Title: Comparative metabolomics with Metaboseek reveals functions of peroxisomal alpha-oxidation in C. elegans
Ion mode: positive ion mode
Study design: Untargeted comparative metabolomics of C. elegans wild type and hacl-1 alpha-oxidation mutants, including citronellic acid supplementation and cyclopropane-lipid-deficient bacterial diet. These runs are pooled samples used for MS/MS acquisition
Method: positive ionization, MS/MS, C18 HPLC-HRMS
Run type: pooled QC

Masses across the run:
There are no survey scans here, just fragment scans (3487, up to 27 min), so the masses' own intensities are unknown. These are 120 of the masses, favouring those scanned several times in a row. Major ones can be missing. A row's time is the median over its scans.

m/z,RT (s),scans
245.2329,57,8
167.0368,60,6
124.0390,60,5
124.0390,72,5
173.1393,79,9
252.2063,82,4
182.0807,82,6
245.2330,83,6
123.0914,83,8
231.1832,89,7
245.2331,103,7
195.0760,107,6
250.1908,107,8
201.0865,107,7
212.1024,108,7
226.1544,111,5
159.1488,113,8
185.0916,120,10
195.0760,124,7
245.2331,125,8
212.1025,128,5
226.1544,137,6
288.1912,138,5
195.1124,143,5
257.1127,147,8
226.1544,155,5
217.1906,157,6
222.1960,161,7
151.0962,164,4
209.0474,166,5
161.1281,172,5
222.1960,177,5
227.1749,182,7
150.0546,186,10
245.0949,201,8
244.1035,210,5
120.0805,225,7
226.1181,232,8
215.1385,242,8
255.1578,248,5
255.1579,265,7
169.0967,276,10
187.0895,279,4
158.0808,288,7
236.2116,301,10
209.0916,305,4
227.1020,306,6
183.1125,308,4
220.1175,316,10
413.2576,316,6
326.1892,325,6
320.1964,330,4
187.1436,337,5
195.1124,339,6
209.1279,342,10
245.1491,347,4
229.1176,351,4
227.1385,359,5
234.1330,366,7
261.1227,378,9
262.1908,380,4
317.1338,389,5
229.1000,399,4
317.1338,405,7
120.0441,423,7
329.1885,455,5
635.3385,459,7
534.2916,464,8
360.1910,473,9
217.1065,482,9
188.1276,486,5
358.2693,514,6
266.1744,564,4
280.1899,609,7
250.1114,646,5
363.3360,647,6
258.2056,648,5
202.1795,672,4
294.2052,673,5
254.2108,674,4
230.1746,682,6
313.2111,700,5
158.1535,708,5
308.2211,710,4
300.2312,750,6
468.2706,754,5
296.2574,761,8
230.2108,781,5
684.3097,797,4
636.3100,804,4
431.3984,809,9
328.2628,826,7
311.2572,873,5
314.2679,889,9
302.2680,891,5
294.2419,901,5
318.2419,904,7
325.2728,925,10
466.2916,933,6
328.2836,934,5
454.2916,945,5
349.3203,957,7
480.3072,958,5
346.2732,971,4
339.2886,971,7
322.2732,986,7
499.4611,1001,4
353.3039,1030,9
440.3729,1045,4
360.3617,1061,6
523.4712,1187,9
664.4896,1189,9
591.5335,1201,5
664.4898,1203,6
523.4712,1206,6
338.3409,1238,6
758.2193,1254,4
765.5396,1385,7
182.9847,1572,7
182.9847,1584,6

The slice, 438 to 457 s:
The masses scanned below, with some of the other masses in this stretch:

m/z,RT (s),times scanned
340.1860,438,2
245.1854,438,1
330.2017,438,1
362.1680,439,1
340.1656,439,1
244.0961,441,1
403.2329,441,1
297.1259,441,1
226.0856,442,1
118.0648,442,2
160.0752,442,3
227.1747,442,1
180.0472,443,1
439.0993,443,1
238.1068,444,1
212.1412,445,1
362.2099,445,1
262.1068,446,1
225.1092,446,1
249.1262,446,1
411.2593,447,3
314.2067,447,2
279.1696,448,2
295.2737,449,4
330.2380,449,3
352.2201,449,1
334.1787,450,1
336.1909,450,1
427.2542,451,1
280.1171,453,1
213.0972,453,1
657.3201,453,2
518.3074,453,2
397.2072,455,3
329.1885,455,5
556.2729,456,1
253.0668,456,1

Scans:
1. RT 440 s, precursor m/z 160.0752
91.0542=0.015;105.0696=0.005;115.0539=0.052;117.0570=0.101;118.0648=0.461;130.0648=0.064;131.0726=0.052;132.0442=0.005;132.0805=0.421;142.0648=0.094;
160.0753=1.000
Putatively Indole-3-acetaldehyde (C10H9NO, [M+H]+): O=CCc1c[nH]c2ccccc12.
Fragment ions:
  160.0753 C10H10NO+ precursor
  142.0648 C10H8N+
  132.0805 C9H10N+
  131.0726 C9H9N+•
  130.0648 C9H8N+ indolylmethyl (quinolinium)
  118.0648 C8H8N+
  117.0570 C8H7N+•
  115.0539 C9H7+
  105.0696 C8H9+
  91.0542 C7H7+

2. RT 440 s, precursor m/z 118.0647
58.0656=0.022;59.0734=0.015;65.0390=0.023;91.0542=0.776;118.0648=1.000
Composition C8H8N+; not identified further. May be an in-source fragment. Confidence 1.00.
Fragment ions:
  118.0648 C8H8N+ precursor
  91.0542 C7H7+

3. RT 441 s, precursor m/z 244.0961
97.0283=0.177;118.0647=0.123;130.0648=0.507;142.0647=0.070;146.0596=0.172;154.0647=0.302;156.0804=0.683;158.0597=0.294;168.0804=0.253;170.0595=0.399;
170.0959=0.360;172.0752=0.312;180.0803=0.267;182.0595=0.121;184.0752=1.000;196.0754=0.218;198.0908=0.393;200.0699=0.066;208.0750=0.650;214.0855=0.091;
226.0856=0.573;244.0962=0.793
Formula C14H13NO3 ([M+H]+), rings plus double bonds: 9. No structure assigned.
Fragment ions:
  244.0962 C14H14NO3+ precursor
  226.0856 C14H12NO2+
  214.0855 C13H12NO2+
  208.0750 C14H10NO+
  200.0699 C12H10NO2+
  198.0908 C13H12NO+
  196.0754 C13H10NO+
  184.0752 C12H10NO+
  182.0595 C12H8NO+
  180.0803 C13H10N+
  172.0752 C11H10NO+
  170.0959 C12H12N+
  170.0595 C11H8NO+
  168.0804 C12H10N+
  158.0597 C10H8NO+
  156.0804 C11H10N+
  154.0647 C11H8N+
  146.0596 C9H8NO+
  142.0647 C10H8N+
  130.0648 C9H8N+
  118.0647 C8H8N+
  97.0283 C5H5O2+

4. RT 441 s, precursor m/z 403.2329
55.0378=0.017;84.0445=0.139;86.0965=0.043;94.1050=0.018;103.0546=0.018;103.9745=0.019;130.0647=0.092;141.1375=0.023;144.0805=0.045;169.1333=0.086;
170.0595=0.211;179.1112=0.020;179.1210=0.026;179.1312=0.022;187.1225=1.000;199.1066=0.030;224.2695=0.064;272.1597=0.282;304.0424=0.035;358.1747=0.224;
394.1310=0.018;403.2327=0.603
Likely formula C21H30N4O4 ([M+H]+, ion C21H31N4O4+). Confidence 0.99.
Possible structures for C21H30N4O4 [M+H]+ (probability):
  CC(C)CC(NC(=O)C(Cc1c[nH]c2ccccc12)N(C)C)C(=O)NCC(=O)O (in silico), p=12%
  other, p=88%
Fragment ions:
  403.2327 C21H31N4O4+ precursor
  358.1747 C19H24N3O4+
  272.1597 C12H22N3O4+
  187.1225 C12H15N2+
  170.0595 C11H8NO+
  169.1333 C9H17N2O+
  144.0805 C10H10N+
  130.0647 C9H8N+
  86.0965 C5H12N+
  84.0445 C4H6NO+

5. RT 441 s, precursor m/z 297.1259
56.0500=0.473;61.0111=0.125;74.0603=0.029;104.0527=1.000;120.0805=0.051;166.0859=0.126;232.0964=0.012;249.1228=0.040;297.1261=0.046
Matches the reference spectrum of H-Met-Phe-OH. Formula C14H20N2O3S, ion [M+H]+, structure CSCCC(N)C(=O)NC(Cc1ccccc1)C(=O)O. Regioisomers cannot be ruled out by MS2.
Fragment ions:
  297.1261 C14H21N2O3S+ precursor
  249.1228 C13H17N2O3+
  232.0964 C13H14NO3+
  166.0859 C9H12NO2+ (*NC(Cc1ccccc1)C(=O)O)
  120.0805 C8H10N+ phenylalanine immonium
  104.0527 C4H10NS+ (*C(N)CCSC)
  74.0603 C3H8NO+
  61.0111 C2H5S+
  56.0500 C3H6N+

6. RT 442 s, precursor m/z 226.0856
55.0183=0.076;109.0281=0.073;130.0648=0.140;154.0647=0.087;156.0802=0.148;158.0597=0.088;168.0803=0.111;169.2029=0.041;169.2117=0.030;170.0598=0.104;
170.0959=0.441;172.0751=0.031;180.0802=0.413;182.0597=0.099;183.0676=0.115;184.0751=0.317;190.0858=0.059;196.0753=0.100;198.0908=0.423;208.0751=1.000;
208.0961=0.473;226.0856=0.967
Appears at about the same time as scan 3, and the two masses fit one molecule, C14H13NO3, as [M+H]+ there and [M+H-H2O]+ here. From this scan alone: Mass differences fit H2O to 208.0751, CO to 198.0908, C2H2O to 184.0751, CH2O2 to 180.0802. Small ions: 170.0959 C12H12N+, 156.0802 C11H10N+, 130.0648 C9H8N+.

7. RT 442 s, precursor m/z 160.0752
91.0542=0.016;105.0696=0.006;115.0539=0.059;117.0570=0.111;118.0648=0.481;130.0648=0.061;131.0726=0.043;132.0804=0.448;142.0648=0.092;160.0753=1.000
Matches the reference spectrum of Indole-3-acetaldehyde. Formula C10H9NO, ion [M+H]+, structure O=CCc1c[nH]c2ccccc12. A positional isomer or stereoisomer could give the same spectrum.
Fragment ions:
  160.0753 C10H10NO+ precursor
  142.0648 C10H8N+
  132.0804 C9H10N+
  130.0648 C9H8N+ indolylmethyl (quinolinium)
  118.0648 C8H8N+
  117.0570 C8H7N+•
  115.0539 C9H7+
  105.0696 C8H9+
  91.0542 C7H7+

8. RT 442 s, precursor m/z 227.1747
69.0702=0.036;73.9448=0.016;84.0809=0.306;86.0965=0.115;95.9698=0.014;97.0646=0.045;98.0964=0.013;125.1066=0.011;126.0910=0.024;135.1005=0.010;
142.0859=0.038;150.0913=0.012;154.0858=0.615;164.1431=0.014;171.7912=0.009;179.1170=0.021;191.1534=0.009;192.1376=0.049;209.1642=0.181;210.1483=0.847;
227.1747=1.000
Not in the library, but it fragments like C3 1 N-Acyl Cadaverine (C=CC(=O)NCCCCCN) offset by +70.0419 = +C4H6O. 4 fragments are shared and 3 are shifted. Ion C12H23N2O2+, neutral C12H22N2O2. The formula is firmer than the structure.
Fragment ions:
  227.1747 C12H23N2O2+ precursor
  210.1483 C12H20NO2+
  154.0858 C8H12NO2+
  142.0859 C7H12NO2+
  98.0964 C6H12N+
  86.0965 C5H12N+
  84.0809 C5H10N+
  69.0702 C5H9+

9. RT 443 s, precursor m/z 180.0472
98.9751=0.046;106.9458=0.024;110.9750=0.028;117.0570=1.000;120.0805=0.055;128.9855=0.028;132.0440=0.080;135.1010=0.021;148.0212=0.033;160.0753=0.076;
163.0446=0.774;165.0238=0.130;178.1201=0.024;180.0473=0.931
Likely formula C9H9NOS ([M+H]+, ion C9H10NOS+). Confidence 0.99. Likely class: Indoles and derivatives.
Possible structures for C9H9NOS [M+H]+ (probability):
  3-methylsulfinyl-1H-indole, CS(=O)c1c[nH]c2ccccc12, p=20%
  other, p=80%
Fragment ions:
  180.0473 C9H10NOS+ precursor
  165.0238 C8H7NOS+•
  163.0446 C9H9NS+•
  132.0440 C8H6NO+
  120.0805 C8H10N+
  117.0570 C8H7N+•

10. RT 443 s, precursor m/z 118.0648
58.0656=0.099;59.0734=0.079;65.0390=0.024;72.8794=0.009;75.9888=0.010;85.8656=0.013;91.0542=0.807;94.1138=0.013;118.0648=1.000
Composition C8H8N+; not identified further. May be an in-source fragment. Confidence 1.00.
Fragment ions:
  118.0648 C8H8N+ precursor
  91.0542 C7H7+

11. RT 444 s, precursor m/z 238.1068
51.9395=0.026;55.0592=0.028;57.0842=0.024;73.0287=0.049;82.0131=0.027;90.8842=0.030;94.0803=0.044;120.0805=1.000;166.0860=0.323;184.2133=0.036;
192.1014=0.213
Tentatively N-lactoyl-phenylalanine, CC(O)C(=O)NC(Cc1ccccc1)C(=O)O (C12H15NO4, [M+H]+). Confidence 0.58.
Possible structures for C12H15NO4 [M+H]+ (probability):
  N-lactoyl-phenylalanine, CC(O)C(=O)NC(Cc1ccccc1)C(=O)O, p=58%
  3-hydroxypropionyl phenylalanine, O=C(CCO)NC(Cc1ccccc1)C(=O)O, p=7%
  other, p=35%
Fragment ions:
  192.1014 C11H14NO2+
  166.0860 C9H12NO2+
  120.0805 C8H10N+
  73.0287 C3H5O2+

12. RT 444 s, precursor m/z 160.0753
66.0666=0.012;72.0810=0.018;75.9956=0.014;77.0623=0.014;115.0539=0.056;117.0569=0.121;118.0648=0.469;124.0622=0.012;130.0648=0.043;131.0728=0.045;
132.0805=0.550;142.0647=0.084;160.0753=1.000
Putatively Indole-3-acetaldehyde (C10H9NO, [M+H]+): O=CCc1c[nH]c2ccccc12.
Fragment ions:
  160.0753 C10H10NO+ precursor
  142.0647 C10H8N+
  132.0805 C9H10N+
  130.0648 C9H8N+ indolylmethyl (quinolinium)
  118.0648 C8H8N+
  117.0569 C8H7N+•
  115.0539 C9H7+

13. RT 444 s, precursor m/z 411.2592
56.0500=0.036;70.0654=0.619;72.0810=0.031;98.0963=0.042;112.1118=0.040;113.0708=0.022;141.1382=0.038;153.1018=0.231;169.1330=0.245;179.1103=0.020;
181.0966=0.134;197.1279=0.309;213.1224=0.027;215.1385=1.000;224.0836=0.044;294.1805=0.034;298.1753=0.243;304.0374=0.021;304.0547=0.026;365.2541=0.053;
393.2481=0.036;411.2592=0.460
Likely formula C20H34N4O5 ([M+H]+, ion C20H35N4O5+). Confidence 0.98.
Fragment ions:
  411.2592 C20H35N4O5+ precursor
  365.2541 C19H33N4O3+
  298.1753 C14H24N3O4+
  215.1385 C10H19N2O3+
  197.1279 C10H17N2O2+
  181.0966 C9H13N2O2+
  169.1330 C9H17N2O+
  153.1018 C8H13N2O+
  112.1118 C7H14N+
  98.0963 C6H12N+
  70.0654 C4H8N+

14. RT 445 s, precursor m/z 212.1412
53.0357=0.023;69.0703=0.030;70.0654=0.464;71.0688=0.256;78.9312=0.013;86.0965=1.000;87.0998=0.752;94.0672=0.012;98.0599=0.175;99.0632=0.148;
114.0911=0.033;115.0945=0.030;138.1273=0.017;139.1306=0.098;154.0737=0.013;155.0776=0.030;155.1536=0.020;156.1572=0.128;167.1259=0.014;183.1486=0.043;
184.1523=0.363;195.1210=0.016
Small ions: 98.0599 C5H8NO+, 86.0965 C5H12N+, 70.0654 C4H8N+. Possible markers: 86.0965 (leucine or isoleucine immonium), 70.0654 (proline immonium).

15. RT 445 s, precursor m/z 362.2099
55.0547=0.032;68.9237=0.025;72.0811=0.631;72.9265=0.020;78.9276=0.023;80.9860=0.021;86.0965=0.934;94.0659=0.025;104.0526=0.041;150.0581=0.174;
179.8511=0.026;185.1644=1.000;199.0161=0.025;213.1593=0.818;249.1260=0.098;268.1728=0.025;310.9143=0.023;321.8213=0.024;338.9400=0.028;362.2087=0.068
Likely formula C16H31N3O4S ([M+H]+, ion C16H32N3O4S+). Confidence 0.99.
Possible structures for C16H31N3O4S [M+H]+ (probability):
  Ile-Val-Met, CCC(C)C(N)C(=O)NC(C(=O)NC(CCSC)C(=O)O)C(C)C, p=19%
  Leu-Val-Met, CSCCC(NC(=O)C(NC(=O)C(N)CC(C)C)C(C)C)C(=O)O, p=5%
  Val-Ile-Met, CCC(C)C(NC(=O)C(N)C(C)C)C(=O)NC(CCSC)C(=O)O, p=4%
  other, p=72%
Fragment ions:
  362.2087 C16H32N3O4S+ precursor
  249.1260 C10H21N2O3S+
  213.1593 C11H21N2O2+
  185.1644 C10H21N2O+
  150.0581 C5H12NO2S+
  104.0526 C4H10NS+
  86.0965 C5H12N+
  72.0811 C4H10N+

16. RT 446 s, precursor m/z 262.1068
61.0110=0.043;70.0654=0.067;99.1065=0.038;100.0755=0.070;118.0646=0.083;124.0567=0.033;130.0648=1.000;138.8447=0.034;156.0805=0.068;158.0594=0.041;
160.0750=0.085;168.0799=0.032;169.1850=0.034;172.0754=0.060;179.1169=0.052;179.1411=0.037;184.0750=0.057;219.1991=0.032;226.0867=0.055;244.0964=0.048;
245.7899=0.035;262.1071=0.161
Likely formula C14H15NO4 ([M+H]+, ion C14H16NO4+). Confidence 0.84. Likely class: Indoles and derivatives.
Fragment ions:
  262.1071 C14H16NO4+ precursor
  244.0964 C14H14NO3+
  226.0867 C14H12NO2+
  184.0750 C12H10NO+
  172.0754 C11H10NO+
  160.0750 C10H10NO+
  158.0594 C10H8NO+
  156.0805 C11H10N+
  130.0648 C9H8N+
  118.0646 C8H8N+
  100.0755 C5H10NO+
  70.0654 C4H8N+

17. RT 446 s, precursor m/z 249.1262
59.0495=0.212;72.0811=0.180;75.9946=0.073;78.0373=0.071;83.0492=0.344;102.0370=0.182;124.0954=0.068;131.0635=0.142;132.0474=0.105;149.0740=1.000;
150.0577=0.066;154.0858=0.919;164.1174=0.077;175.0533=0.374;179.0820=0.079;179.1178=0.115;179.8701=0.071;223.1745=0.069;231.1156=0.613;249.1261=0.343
Tentative composition C10H21N2O3S+. Confidence 0.60.
Fragment ions:
  249.1261 C10H21N2O3S+ precursor
  231.1156 C10H19N2O2S+
  179.1178 C10H15N2O+
  175.0533 C6H11N2O2S+
  154.0858 C8H12NO2+
  150.0577 C5H12NO2S+
  149.0740 C5H13N2OS+
  132.0474 C5H10NOS+
  131.0635 C5H11N2S+
  102.0370 C4H8NS+
  83.0492 C5H7O+
  78.0373 C2H8NS+
  72.0811 C4H10N+
  59.0495 C3H7O+

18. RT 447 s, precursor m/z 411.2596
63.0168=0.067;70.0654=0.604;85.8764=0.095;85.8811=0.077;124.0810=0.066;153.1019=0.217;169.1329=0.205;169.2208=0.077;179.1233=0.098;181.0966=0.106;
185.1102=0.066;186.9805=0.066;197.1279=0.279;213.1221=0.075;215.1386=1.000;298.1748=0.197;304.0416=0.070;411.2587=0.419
Likely formula C20H34N4O5 ([M+H]+, ion C20H35N4O5+). Confidence 0.95.
Fragment ions:
  411.2587 C20H35N4O5+ precursor
  298.1748 C14H24N3O4+
  215.1386 C10H19N2O3+
  213.1221 C10H17N2O3+
  197.1279 C10H17N2O2+
  181.0966 C9H13N2O2+
  169.1329 C9H17N2O+
  153.1019 C8H13N2O+
  70.0654 C4H8N+

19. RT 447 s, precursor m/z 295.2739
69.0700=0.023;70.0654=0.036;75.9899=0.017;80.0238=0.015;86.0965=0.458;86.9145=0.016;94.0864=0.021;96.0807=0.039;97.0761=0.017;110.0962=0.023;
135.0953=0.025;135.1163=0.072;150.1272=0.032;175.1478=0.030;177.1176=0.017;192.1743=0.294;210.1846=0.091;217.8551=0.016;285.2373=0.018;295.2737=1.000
Tentative composition C18H35N2O+. Confidence 0.90.
Fragment ions:
  295.2737 C18H35N2O+ precursor
  210.1846 C13H24NO+
  192.1743 C13H22N+
  150.1272 C10H16N+
  135.1163 C10H15+
  110.0962 C7H12N+
  96.0807 C6H10N+
  86.0965 C5H12N+
  70.0654 C4H8N+
  69.0700 C5H9+

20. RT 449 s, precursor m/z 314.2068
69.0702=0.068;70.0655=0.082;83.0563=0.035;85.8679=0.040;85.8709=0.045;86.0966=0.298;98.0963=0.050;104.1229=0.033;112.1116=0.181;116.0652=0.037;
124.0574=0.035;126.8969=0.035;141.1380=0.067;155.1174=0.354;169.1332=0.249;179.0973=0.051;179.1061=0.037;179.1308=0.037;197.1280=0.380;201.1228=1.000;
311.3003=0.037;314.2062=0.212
Likely formula C15H27N3O4 ([M+H]+, ion C15H28N3O4+). Confidence 0.75. Likely class: Carboxylic acids and derivatives.
Fragment ions:
  314.2062 C15H28N3O4+ precursor
  201.1228 C9H17N2O3+
  197.1280 C10H17N2O2+
  169.1332 C9H17N2O+
  155.1174 C8H15N2O+
  141.1380 C8H17N2+
  112.1116 C7H14N+
  98.0963 C6H12N+
  86.0966 C5H12N+
  70.0655 C4H8N+
  69.0702 C5H9+

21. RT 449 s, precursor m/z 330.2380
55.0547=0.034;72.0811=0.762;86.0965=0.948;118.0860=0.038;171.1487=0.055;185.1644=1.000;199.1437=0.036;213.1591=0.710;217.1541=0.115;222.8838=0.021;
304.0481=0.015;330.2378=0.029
Tentatively Val-Val-Ile, CCC(C)C(NC(=O)C(NC(=O)C(N)C(C)C)C(C)C)C(=O)O or a related isomer (C16H31N3O4, [M+H]+). Confidence 0.52. Likely class: Polypeptides.
Possible structures for C16H31N3O4 [M+H]+ (probability):
  Val-Val-Ile, CCC(C)C(NC(=O)C(NC(=O)C(N)C(C)C)C(C)C)C(=O)O, p=21%
  Val-Ile-Val, CCC(C)C(NC(=O)C(N)C(C)C)C(=O)NC(C(=O)O)C(C)C, p=13%
  other, p=66%
Fragment ions:
  330.2378 C16H32N3O4+ precursor
  217.1541 C10H21N2O3+
  213.1591 C11H21N2O2+
  185.1644 C10H21N2O+
  171.1487 C9H19N2O+
  86.0965 C5H12N+
  72.0811 C4H10N+

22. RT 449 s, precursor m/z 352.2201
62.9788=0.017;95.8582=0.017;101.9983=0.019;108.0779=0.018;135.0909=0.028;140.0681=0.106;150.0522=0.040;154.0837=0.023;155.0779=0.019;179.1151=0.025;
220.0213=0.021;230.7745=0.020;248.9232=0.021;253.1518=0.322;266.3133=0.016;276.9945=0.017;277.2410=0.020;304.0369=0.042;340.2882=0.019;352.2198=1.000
Elutes with scan 21, and together they fit one molecule, C16H31N3O4, as [M+H]+ there and [M+Na]+ here. That would make the ion C16H31N3NaO4+.
Possible structures for C16H31N3O4 [M+Na]+ (probability):
  Ile-Val-Val, CCC(C)C(N)C(=O)NC(C(=O)NC(C(=O)O)C(C)C)C(C)C, p=6%
  Val-Ile-Val, CCC(C)C(NC(=O)C(N)C(C)C)C(=O)NC(C(=O)O)C(C)C, p=5%
  Val-Leu-Val, CC(C)CC(NC(=O)C(N)C(C)C)C(=O)NC(C(=O)O)C(C)C, p=5%
  CCCC(NC(=O)C(N)C(C)CC)C(=O)NC(C(=O)O)C(C)C (in silico), p=3%
  other, p=81%
Fragment ions:
  352.2198 C16H31N3NaO4+ precursor
  253.1518 C11H22N2NaO3+
  179.1151 C8H16N2NaO+
  155.0779 C5H12N2NaO2+
  154.0837 C6H13NNaO2+
  150.0522 C6H9NNaO2+
  140.0681 C5H11NNaO2+
  135.0909 C8H11N2+
  108.0779 C5H11NNa+

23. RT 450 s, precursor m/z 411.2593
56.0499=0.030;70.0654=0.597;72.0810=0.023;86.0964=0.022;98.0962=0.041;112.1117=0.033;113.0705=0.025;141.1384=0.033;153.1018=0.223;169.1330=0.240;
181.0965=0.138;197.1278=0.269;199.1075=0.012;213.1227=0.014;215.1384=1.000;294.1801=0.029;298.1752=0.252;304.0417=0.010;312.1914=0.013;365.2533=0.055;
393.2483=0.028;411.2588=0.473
Likely formula C20H34N4O5 ([M+H]+, ion C20H35N4O5+). Confidence 0.98. Likely class: Polypeptides.
Fragment ions:
  411.2588 C20H35N4O5+ precursor
  365.2533 C19H33N4O3+
  298.1752 C14H24N3O4+
  215.1384 C10H19N2O3+
  197.1278 C10H17N2O2+
  181.0965 C9H13N2O2+
  169.1330 C9H17N2O+
  153.1018 C8H13N2O+
  98.0962 C6H12N+
  70.0654 C4H8N+

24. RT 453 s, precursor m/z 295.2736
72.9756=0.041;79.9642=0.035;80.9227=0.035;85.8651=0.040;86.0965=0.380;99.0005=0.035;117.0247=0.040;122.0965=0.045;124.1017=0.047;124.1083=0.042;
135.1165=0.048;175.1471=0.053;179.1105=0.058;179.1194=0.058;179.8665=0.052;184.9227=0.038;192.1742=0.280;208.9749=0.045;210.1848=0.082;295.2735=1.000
Small ions: 135.1165 C10H15+, 122.0965 C8H12N+, 86.0965 C5H12N+. Possible markers: 86.0965 (leucine or isoleucine immonium). Candidate ion formulas, none certain: C18H35N2O+ 0.43.

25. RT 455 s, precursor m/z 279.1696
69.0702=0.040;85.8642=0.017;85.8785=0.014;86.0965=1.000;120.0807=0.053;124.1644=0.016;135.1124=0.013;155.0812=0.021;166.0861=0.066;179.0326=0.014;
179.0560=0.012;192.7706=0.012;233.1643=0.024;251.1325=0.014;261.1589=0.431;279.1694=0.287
[M+H]+ of C15H22N2O3; probably H-Ile-Phe, CCC(C)C(N)C(=O)NC(Cc1ccccc1)C(=O)O or a near isomer. Confidence 0.70.
Possible structures for C15H22N2O3 [M+H]+ (probability):
  H-Ile-Phe, CCC(C)C(N)C(=O)NC(Cc1ccccc1)C(=O)O, p=34%
  H-Leu-Phe-OH, CC(C)CC(N)C(=O)NC(Cc1ccccc1)C(=O)O, p=22%
  other, p=44%
Fragment ions:
  279.1694 C15H23N2O3+ precursor
  261.1589 C15H21N2O2+
  166.0861 C9H12NO2+
  120.0807 C8H10N+
  86.0965 C5H12N+

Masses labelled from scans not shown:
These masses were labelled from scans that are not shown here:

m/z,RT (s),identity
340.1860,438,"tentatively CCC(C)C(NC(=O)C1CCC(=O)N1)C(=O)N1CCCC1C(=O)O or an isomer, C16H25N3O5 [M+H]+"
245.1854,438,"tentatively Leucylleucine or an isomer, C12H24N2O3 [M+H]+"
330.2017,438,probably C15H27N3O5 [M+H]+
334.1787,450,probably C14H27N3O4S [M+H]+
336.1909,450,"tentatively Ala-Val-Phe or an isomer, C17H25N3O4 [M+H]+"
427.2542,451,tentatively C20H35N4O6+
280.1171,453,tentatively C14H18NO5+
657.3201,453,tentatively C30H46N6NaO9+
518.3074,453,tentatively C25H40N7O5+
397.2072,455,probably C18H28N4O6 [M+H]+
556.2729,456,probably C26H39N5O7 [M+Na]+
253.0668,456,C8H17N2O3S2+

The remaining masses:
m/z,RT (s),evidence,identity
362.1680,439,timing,probably [M+Na]+ of the molecule that gives 340.1860 (tentatively CCC(C)C(NC(=O)C1CCC(=O)N1)C(=O)N1CCCC1C(=O)O or an isomer)
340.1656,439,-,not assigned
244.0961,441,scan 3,probably C14H13NO3 [M+H]+
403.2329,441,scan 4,probably C21H30N4O4 [M+H]+
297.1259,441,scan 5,"putatively H-Met-Phe-OH, C14H20N2O3S [M+H]+"
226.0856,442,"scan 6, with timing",probably [M+H-H2O]+ of the molecule that gives 244.0961 (C14H13NO3)
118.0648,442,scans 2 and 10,C8H8N+
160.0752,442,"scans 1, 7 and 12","putatively Indole-3-acetaldehyde, C10H9NO [M+H]+"
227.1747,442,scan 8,C12H23N2O2+
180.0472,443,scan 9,probably C9H9NOS [M+H]+
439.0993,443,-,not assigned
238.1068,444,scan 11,"tentatively N-lactoyl-phenylalanine, C12H15NO4 [M+H]+"
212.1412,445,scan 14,not assigned
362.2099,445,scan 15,probably C16H31N3O4S [M+H]+
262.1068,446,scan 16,probably C14H15NO4 [M+H]+
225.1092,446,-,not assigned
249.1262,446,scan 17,tentatively C10H21N2O3S+
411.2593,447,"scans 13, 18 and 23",probably C20H34N4O5 [M+H]+
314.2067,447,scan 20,probably C15H27N3O4 [M+H]+
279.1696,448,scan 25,"likely H-Ile-Phe or an isomer, C15H22N2O3 [M+H]+"
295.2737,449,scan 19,tentatively C18H35N2O+
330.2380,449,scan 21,"tentatively Val-Val-Ile or an isomer, C16H31N3O4 [M+H]+"
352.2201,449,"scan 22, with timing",probably [M+Na]+ of the molecule that gives 330.2380 (tentatively Val-Val-Ile or an isomer)
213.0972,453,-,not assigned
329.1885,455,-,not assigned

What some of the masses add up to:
- At 438 s, 2 masses probably come from one molecule, tentatively CCC(C)C(NC(=O)C1CCC(=O)N1)C(=O)N1CCCC1C(=O)O or an isomer (C16H25N3O5): 340.1860 [M+H]+ and 362.1680 [M+Na]+.
- At 441 s, 2 masses probably come from one molecule, C14H13NO3: 244.0961 [M+H]+ and 226.0856 [M+H-H2O]+.
- At 449 s, 2 masses probably come from one molecule, tentatively Val-Val-Ile or an isomer (C16H31N3O4): 330.2380 [M+H]+ and 352.2201 [M+Na]+.